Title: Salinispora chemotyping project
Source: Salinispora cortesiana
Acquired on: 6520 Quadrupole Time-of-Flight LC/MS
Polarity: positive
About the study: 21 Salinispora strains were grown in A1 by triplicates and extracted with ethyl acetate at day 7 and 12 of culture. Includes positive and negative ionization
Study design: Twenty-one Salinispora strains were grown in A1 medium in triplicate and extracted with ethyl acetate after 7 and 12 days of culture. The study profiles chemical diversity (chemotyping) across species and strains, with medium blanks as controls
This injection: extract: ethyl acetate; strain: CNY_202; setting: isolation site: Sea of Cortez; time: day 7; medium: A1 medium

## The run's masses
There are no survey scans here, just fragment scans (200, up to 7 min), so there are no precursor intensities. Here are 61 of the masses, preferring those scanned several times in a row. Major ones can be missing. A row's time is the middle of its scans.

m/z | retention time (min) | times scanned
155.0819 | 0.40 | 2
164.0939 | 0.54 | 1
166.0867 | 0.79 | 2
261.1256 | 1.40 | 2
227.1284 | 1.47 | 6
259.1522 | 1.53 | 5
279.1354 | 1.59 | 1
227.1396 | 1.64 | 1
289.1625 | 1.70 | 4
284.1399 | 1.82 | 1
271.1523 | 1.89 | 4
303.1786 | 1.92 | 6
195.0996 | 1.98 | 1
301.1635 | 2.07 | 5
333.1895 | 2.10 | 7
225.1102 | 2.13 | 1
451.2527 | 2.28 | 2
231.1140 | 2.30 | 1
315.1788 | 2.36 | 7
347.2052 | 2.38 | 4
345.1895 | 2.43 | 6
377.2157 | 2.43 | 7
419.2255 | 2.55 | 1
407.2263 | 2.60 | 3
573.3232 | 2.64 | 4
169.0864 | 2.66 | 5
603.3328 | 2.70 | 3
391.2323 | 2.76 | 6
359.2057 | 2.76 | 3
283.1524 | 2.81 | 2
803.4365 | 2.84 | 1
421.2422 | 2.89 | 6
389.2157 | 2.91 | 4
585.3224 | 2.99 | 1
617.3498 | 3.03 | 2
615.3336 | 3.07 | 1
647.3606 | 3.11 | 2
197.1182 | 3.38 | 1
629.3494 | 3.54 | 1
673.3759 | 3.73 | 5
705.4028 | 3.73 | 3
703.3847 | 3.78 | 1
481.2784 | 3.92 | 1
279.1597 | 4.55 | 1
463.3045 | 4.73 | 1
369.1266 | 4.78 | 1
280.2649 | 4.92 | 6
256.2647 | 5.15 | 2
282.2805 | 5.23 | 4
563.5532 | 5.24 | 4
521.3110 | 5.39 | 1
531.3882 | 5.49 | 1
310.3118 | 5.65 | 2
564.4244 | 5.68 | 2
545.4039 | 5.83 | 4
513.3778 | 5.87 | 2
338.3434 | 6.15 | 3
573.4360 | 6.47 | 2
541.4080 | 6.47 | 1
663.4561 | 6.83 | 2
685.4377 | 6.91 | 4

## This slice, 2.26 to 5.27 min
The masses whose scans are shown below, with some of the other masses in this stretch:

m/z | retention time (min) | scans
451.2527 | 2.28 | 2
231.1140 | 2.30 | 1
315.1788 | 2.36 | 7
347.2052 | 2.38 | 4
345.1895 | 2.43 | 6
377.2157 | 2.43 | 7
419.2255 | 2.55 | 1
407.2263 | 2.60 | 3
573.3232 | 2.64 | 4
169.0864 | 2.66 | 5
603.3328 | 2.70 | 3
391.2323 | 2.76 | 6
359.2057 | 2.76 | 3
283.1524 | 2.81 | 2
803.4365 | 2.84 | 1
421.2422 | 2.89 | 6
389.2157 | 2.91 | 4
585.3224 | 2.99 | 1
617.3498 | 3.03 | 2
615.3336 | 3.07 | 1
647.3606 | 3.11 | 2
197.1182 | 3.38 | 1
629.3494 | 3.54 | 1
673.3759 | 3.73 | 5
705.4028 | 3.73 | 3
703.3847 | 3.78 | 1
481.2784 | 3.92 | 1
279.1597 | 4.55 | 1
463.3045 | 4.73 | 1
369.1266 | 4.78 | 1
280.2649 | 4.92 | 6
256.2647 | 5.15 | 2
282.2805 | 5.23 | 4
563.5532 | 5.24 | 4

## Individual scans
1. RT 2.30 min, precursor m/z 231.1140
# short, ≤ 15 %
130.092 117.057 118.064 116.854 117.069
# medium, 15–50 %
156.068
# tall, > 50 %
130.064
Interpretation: Likely formula C13H14N2O2 ([M+H]+, ion C13H15N2O2+). Estimated probability 0.75.
Fragment ions: m/z 117.057 C8H7N+• | m/z 117.069 C9H9+ | m/z 118.064 C8H8N+ | m/z 130.064 C9H8N+ | m/z 156.068 C10H8N2+•

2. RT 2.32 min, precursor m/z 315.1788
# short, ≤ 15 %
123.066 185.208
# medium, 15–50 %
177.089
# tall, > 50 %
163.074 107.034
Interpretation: No confident match or formula.

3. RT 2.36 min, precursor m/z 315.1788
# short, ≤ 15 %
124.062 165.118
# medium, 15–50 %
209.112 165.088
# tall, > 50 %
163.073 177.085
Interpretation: Tentative composition C12H23N6O4+. This ion alone may not settle the call. Estimated probability 0.51.
Fragment ions: m/z 163.073 C6H7N6+ | m/z 165.088 C6H9N6+

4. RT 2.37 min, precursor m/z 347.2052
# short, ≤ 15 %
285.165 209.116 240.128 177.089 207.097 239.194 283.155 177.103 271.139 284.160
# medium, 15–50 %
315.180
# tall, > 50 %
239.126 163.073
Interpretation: [M+H]+ of C13H26N6O5; best candidate, uncertain: COCNc1nc(N(COC)COC)nc(N(COC)COC)n1. Estimated probability 0.68. Class: Triazines.
Ranked candidates for C13H26N6O5 [M+H]+: COCNc1nc(N(COC)COC)nc(N(COC)COC)n1 (0.68) | none of these (0.32)
Fragment ions: m/z 163.073 C6H7N6+ | m/z 207.097 C7H15N2O5+ | m/z 239.126 C11H17N3O3+• | m/z 285.165 C11H21N6O3+ (loss of C2H6O2)

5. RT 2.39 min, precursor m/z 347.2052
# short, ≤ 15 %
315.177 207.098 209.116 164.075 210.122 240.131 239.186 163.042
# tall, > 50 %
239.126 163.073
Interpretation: [M+H]+ of C13H26N6O5; best candidate, uncertain: COCNc1nc(N(COC)COC)nc(N(COC)COC)n1. Estimated probability 0.68. Class: Triazines.
Ranked candidates for C13H26N6O5 [M+H]+: COCNc1nc(N(COC)COC)nc(N(COC)COC)n1 (0.68) | none of these (0.32)
Fragment ions: m/z 207.098 C7H15N2O5+ | m/z 239.126 C11H17N3O3+• | m/z 315.177 C12H23N6O4+ (loss of CH4O)

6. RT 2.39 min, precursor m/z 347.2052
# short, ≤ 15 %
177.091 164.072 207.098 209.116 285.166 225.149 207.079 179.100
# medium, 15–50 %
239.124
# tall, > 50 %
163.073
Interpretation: [M+H]+ of C13H26N6O5; best candidate, uncertain: COCNc1nc(N(COC)COC)nc(N(COC)COC)n1. Estimated probability 0.69. Class: Triazines.
Ranked candidates for C13H26N6O5 [M+H]+: COCNc1nc(N(COC)COC)nc(N(COC)COC)n1 (0.69) | none of these (0.31)
Fragment ions: m/z 163.073 C6H7N6+ | m/z 207.098 C7H15N2O5+ | m/z 285.166 C11H21N6O3+ (loss of C2H6O2)

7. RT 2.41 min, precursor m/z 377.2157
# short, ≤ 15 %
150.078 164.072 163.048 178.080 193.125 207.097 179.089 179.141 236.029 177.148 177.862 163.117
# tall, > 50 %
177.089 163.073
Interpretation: [M+H]+ of C14H28N6O6, probably COCN(CO)c1nc(N(COC)COC)nc(N(COC)COC)n1. Estimated probability 0.77.
Ranked candidates for C14H28N6O6 [M+H]+: COCN(CO)c1nc(N(COC)COC)nc(N(COC)COC)n1 (0.77) | COCN(COC)c1nc(N(COC)COC)nc(N(COC)OC)n1 (0.05) | none of these (0.18)
Fragment ions: m/z 150.078 C6H8N5+ | m/z 163.073 C6H7N6+ | m/z 177.089 C7H9N6+

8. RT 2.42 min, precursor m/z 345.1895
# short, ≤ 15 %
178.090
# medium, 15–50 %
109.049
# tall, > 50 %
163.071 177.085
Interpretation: Tentative composition C13H25N6O5+. This ion alone may not settle the call. Estimated probability 0.52.
Fragment ions: m/z 109.049 C3H9O4+

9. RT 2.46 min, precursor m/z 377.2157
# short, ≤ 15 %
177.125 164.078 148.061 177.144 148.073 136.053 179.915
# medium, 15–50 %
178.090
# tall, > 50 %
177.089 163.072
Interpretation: [M+H]+ of C14H28N6O6, probably COCN(CO)c1nc(N(COC)COC)nc(N(COC)COC)n1. Estimated probability 0.78.
Ranked candidates for C14H28N6O6 [M+H]+: COCN(CO)c1nc(N(COC)COC)nc(N(COC)COC)n1 (0.78) | COCN(COC)c1nc(N(COC)COC)nc(N(COC)OC)n1 (0.05) | none of these (0.17)

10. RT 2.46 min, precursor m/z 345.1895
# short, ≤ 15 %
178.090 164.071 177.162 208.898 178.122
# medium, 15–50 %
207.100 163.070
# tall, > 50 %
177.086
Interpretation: Tentative composition C13H25N6O5+. This ion alone may not settle the call. Estimated probability 0.58.
Fragment ions: m/z 177.086 C6H13N2O4+

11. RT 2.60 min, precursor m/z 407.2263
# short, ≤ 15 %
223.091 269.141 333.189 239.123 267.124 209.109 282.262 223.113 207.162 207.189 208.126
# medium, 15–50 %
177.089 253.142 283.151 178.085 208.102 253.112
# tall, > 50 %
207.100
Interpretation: Likely formula C15H30N6O7 ([M+H]+, ion C15H31N6O7+). A better scan would help confirm this. Estimated probability 0.70.
Ranked candidates for C15H30N6O7 [M+H]+: COCOCN(COC)c1nc(N(CO)COC)nc(N(COC)COC)n1 (0.31) | none of these (0.69)
Fragment ions: m/z 178.085 C10H12NO2+ | m/z 207.100 C8H11N6O+ | m/z 239.123 C8H19N2O6+ | m/z 253.112 C7H17N4O6+ | m/z 283.151 C10H23N2O7+ | m/z 333.189 C12H25N6O5+ (loss of C3H6O2)

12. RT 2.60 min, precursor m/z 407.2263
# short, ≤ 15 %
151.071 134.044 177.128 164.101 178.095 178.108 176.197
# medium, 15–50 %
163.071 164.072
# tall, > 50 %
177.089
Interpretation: Likely formula C15H30N6O7 ([M+H]+, ion C15H31N6O7+). A better scan would help confirm this. Estimated probability 0.70.
Ranked candidates for C15H30N6O7 [M+H]+: COCOCN(COC)c1nc(N(CO)COC)nc(N(COC)COC)n1 (0.31) | none of these (0.69)
Fragment ions: m/z 134.044 C4H8NO4+ | m/z 151.071 C4H11N2O4+ | m/z 163.071 C5H11N2O4+

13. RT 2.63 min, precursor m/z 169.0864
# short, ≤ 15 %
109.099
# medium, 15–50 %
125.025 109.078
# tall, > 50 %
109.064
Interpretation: Likely formula C9H12O3 ([M+H]+, ion C9H13O3+). Estimated probability 0.74.
Ranked candidates for C9H12O3 [M+H]+: (5,5-dimethyl-4-oxocyclopent-2-en-1-yl) acetate, CC(=O)OC1C=CC(=O)C1(C)C (0.06) | 2-(5-oxocyclopenten-1-yl)ethyl acetate, CC(=O)OCCC1=CCCC1=O (0.03) | (2,5-dimethylideneoxan-4-yl) acetate, C=C1CC(OC(C)=O)C(=C)CO1 (0.03) | none of these (0.88)
Fragment ions: m/z 109.064 C7H9O+ (loss of C2H4O2)

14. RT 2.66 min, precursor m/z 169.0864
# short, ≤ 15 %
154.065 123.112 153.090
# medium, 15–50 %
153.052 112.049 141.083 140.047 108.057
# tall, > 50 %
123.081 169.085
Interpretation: Likely formula C9H12O3 ([M+H]+, ion C9H13O3+). Estimated probability 0.84.
Fragment ions: m/z 108.057 C7H8O+• | m/z 123.081 C8H11O+ (loss of CH2O2) | m/z 140.047 C7H8O3+• | m/z 169.085 C9H13O3+ (precursor)

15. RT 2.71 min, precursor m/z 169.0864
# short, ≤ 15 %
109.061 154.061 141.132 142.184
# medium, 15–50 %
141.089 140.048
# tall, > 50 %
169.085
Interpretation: Tentative composition C9H13O3+.

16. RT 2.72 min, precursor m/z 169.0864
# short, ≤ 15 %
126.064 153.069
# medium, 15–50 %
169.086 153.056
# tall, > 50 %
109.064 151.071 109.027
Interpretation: Ion formula C9H13O3+; adduct and structure open. A better scan would help confirm this.

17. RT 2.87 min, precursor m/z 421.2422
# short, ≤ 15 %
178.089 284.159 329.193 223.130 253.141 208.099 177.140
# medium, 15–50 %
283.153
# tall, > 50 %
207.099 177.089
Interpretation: [M+H]+ of C16H32N6O7, probably COCOCN(COC)c1nc(N(COC)COC)nc(N(COC)COC)n1. Estimated probability 0.76. Class: Organonitrogen compounds.
Ranked candidates for C16H32N6O7 [M+H]+: COCOCN(COC)c1nc(N(COC)COC)nc(N(COC)COC)n1 (0.76) | none of these (0.24)
Fragment ions: m/z 177.089 C7H9N6+ | m/z 207.099 C8H11N6O+ | m/z 223.130 C9H15N6O+ | m/z 329.193 C13H25N6O4+ (loss of C3H8O3)

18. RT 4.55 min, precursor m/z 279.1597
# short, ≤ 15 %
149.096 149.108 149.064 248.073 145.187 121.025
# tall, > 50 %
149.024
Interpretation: Likely formula C16H22O4 ([M+H]+, ion C16H23O4+). Estimated probability 0.96. Class: Benzene and substituted derivatives.
Fragment ions: m/z 149.024 C8H5O3+ | m/z 149.096 C10H13O+

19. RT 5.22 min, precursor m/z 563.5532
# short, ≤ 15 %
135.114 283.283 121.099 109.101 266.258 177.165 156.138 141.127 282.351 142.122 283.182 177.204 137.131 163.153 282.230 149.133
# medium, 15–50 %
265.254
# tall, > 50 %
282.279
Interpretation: Ion formula C36H71N2O2+; adduct and structure open. Estimated probability 1.00.
Fragment ions: m/z 109.101 C8H13+ | m/z 265.254 C18H33O+ | m/z 282.279 C18H36NO+

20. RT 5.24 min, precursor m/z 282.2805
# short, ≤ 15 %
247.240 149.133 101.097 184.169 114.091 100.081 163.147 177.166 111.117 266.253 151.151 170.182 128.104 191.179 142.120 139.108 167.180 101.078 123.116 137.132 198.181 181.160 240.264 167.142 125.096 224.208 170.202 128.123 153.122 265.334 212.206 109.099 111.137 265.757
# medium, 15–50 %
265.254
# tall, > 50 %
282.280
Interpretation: Ion formula C18H36NO+; adduct and structure open. May be an in-source fragment. Estimated probability 1.00.
Fragment ions: m/z 101.097 C6H13O+ | m/z 111.117 C8H15+ | m/z 114.091 C6H12NO+ | m/z 123.116 C9H15+ | m/z 125.096 C8H13O+ | m/z 137.132 C10H17+ | m/z 149.133 C11H17+ | m/z 167.142 C11H19O+ | m/z 167.180 C12H23+ | m/z 184.169 C11H22NO+ (loss of C7H14) | m/z 247.240 C18H31+ (loss of H2O + NH3) | m/z 265.254 C18H33O+ (loss of NH3) | m/z 282.280 C18H36NO+ (precursor)

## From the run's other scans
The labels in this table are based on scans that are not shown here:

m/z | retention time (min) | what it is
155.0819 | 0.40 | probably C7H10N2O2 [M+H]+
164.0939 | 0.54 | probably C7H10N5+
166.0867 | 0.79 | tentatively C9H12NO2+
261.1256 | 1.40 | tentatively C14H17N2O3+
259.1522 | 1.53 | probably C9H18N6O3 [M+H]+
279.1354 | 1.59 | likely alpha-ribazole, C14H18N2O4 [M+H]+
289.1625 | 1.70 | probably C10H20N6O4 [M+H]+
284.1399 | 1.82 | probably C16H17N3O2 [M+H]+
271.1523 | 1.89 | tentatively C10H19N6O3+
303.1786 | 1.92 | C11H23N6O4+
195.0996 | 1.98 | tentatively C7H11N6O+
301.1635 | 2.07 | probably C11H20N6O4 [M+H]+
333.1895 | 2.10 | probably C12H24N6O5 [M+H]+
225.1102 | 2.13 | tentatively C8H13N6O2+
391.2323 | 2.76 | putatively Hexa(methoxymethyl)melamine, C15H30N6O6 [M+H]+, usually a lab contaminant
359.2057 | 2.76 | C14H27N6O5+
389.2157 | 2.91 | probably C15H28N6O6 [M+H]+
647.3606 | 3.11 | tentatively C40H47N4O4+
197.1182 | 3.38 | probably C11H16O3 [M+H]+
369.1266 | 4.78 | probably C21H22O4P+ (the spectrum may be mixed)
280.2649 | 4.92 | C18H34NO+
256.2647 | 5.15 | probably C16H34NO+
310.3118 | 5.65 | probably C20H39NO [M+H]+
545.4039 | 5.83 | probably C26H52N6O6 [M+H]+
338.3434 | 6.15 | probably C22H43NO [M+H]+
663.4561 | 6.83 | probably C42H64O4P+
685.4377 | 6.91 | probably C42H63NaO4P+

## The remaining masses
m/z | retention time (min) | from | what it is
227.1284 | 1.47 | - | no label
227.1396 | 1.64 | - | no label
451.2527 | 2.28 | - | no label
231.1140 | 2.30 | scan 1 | probably C13H14N2O2 [M+H]+
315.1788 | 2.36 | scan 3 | tentatively C12H23N6O4+
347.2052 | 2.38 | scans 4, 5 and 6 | tentatively COCNc1nc(N(COC)COC)nc(N(COC)COC)n1, C13H26N6O5 [M+H]+, usually a lab contaminant
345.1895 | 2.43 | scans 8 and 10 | tentatively C13H25N6O5+
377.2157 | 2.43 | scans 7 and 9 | likely COCN(CO)c1nc(N(COC)COC)nc(N(COC)COC)n1, C14H28N6O6 [M+H]+, usually a lab contaminant
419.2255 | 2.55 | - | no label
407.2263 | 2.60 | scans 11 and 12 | probably C15H30N6O7 [M+H]+
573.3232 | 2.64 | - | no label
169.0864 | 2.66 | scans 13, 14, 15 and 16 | probably C9H12O3 [M+H]+
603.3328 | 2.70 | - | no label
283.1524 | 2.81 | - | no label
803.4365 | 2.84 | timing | probably [2M+Na]+ of the molecule that gives 391.2323 (putatively Hexa(methoxymethyl)melamine), usually a lab contaminant
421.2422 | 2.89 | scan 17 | likely COCOCN(COC)c1nc(N(COC)COC)nc(N(COC)COC)n1, C16H32N6O7 [M+H]+, usually a lab contaminant
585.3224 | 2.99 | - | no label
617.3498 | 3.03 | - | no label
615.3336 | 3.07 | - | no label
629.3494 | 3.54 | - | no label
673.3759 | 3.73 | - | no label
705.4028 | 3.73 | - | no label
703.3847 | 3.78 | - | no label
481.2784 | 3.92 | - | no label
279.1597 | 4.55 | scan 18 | probably C16H22O4 [M+H]+
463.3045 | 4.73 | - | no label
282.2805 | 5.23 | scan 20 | C18H36NO+
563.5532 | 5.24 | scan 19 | C36H71N2O2+
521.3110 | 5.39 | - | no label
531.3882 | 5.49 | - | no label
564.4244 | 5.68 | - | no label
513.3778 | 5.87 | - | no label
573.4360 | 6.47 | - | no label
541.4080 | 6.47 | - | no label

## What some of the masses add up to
- At 2.76 min, 2 masses probably come from one molecule, putatively Hexa(methoxymethyl)melamine (C15H30N6O6), usually a lab contaminant: 391.2323 [M+H]+ and 803.4365 [2M+Na]+.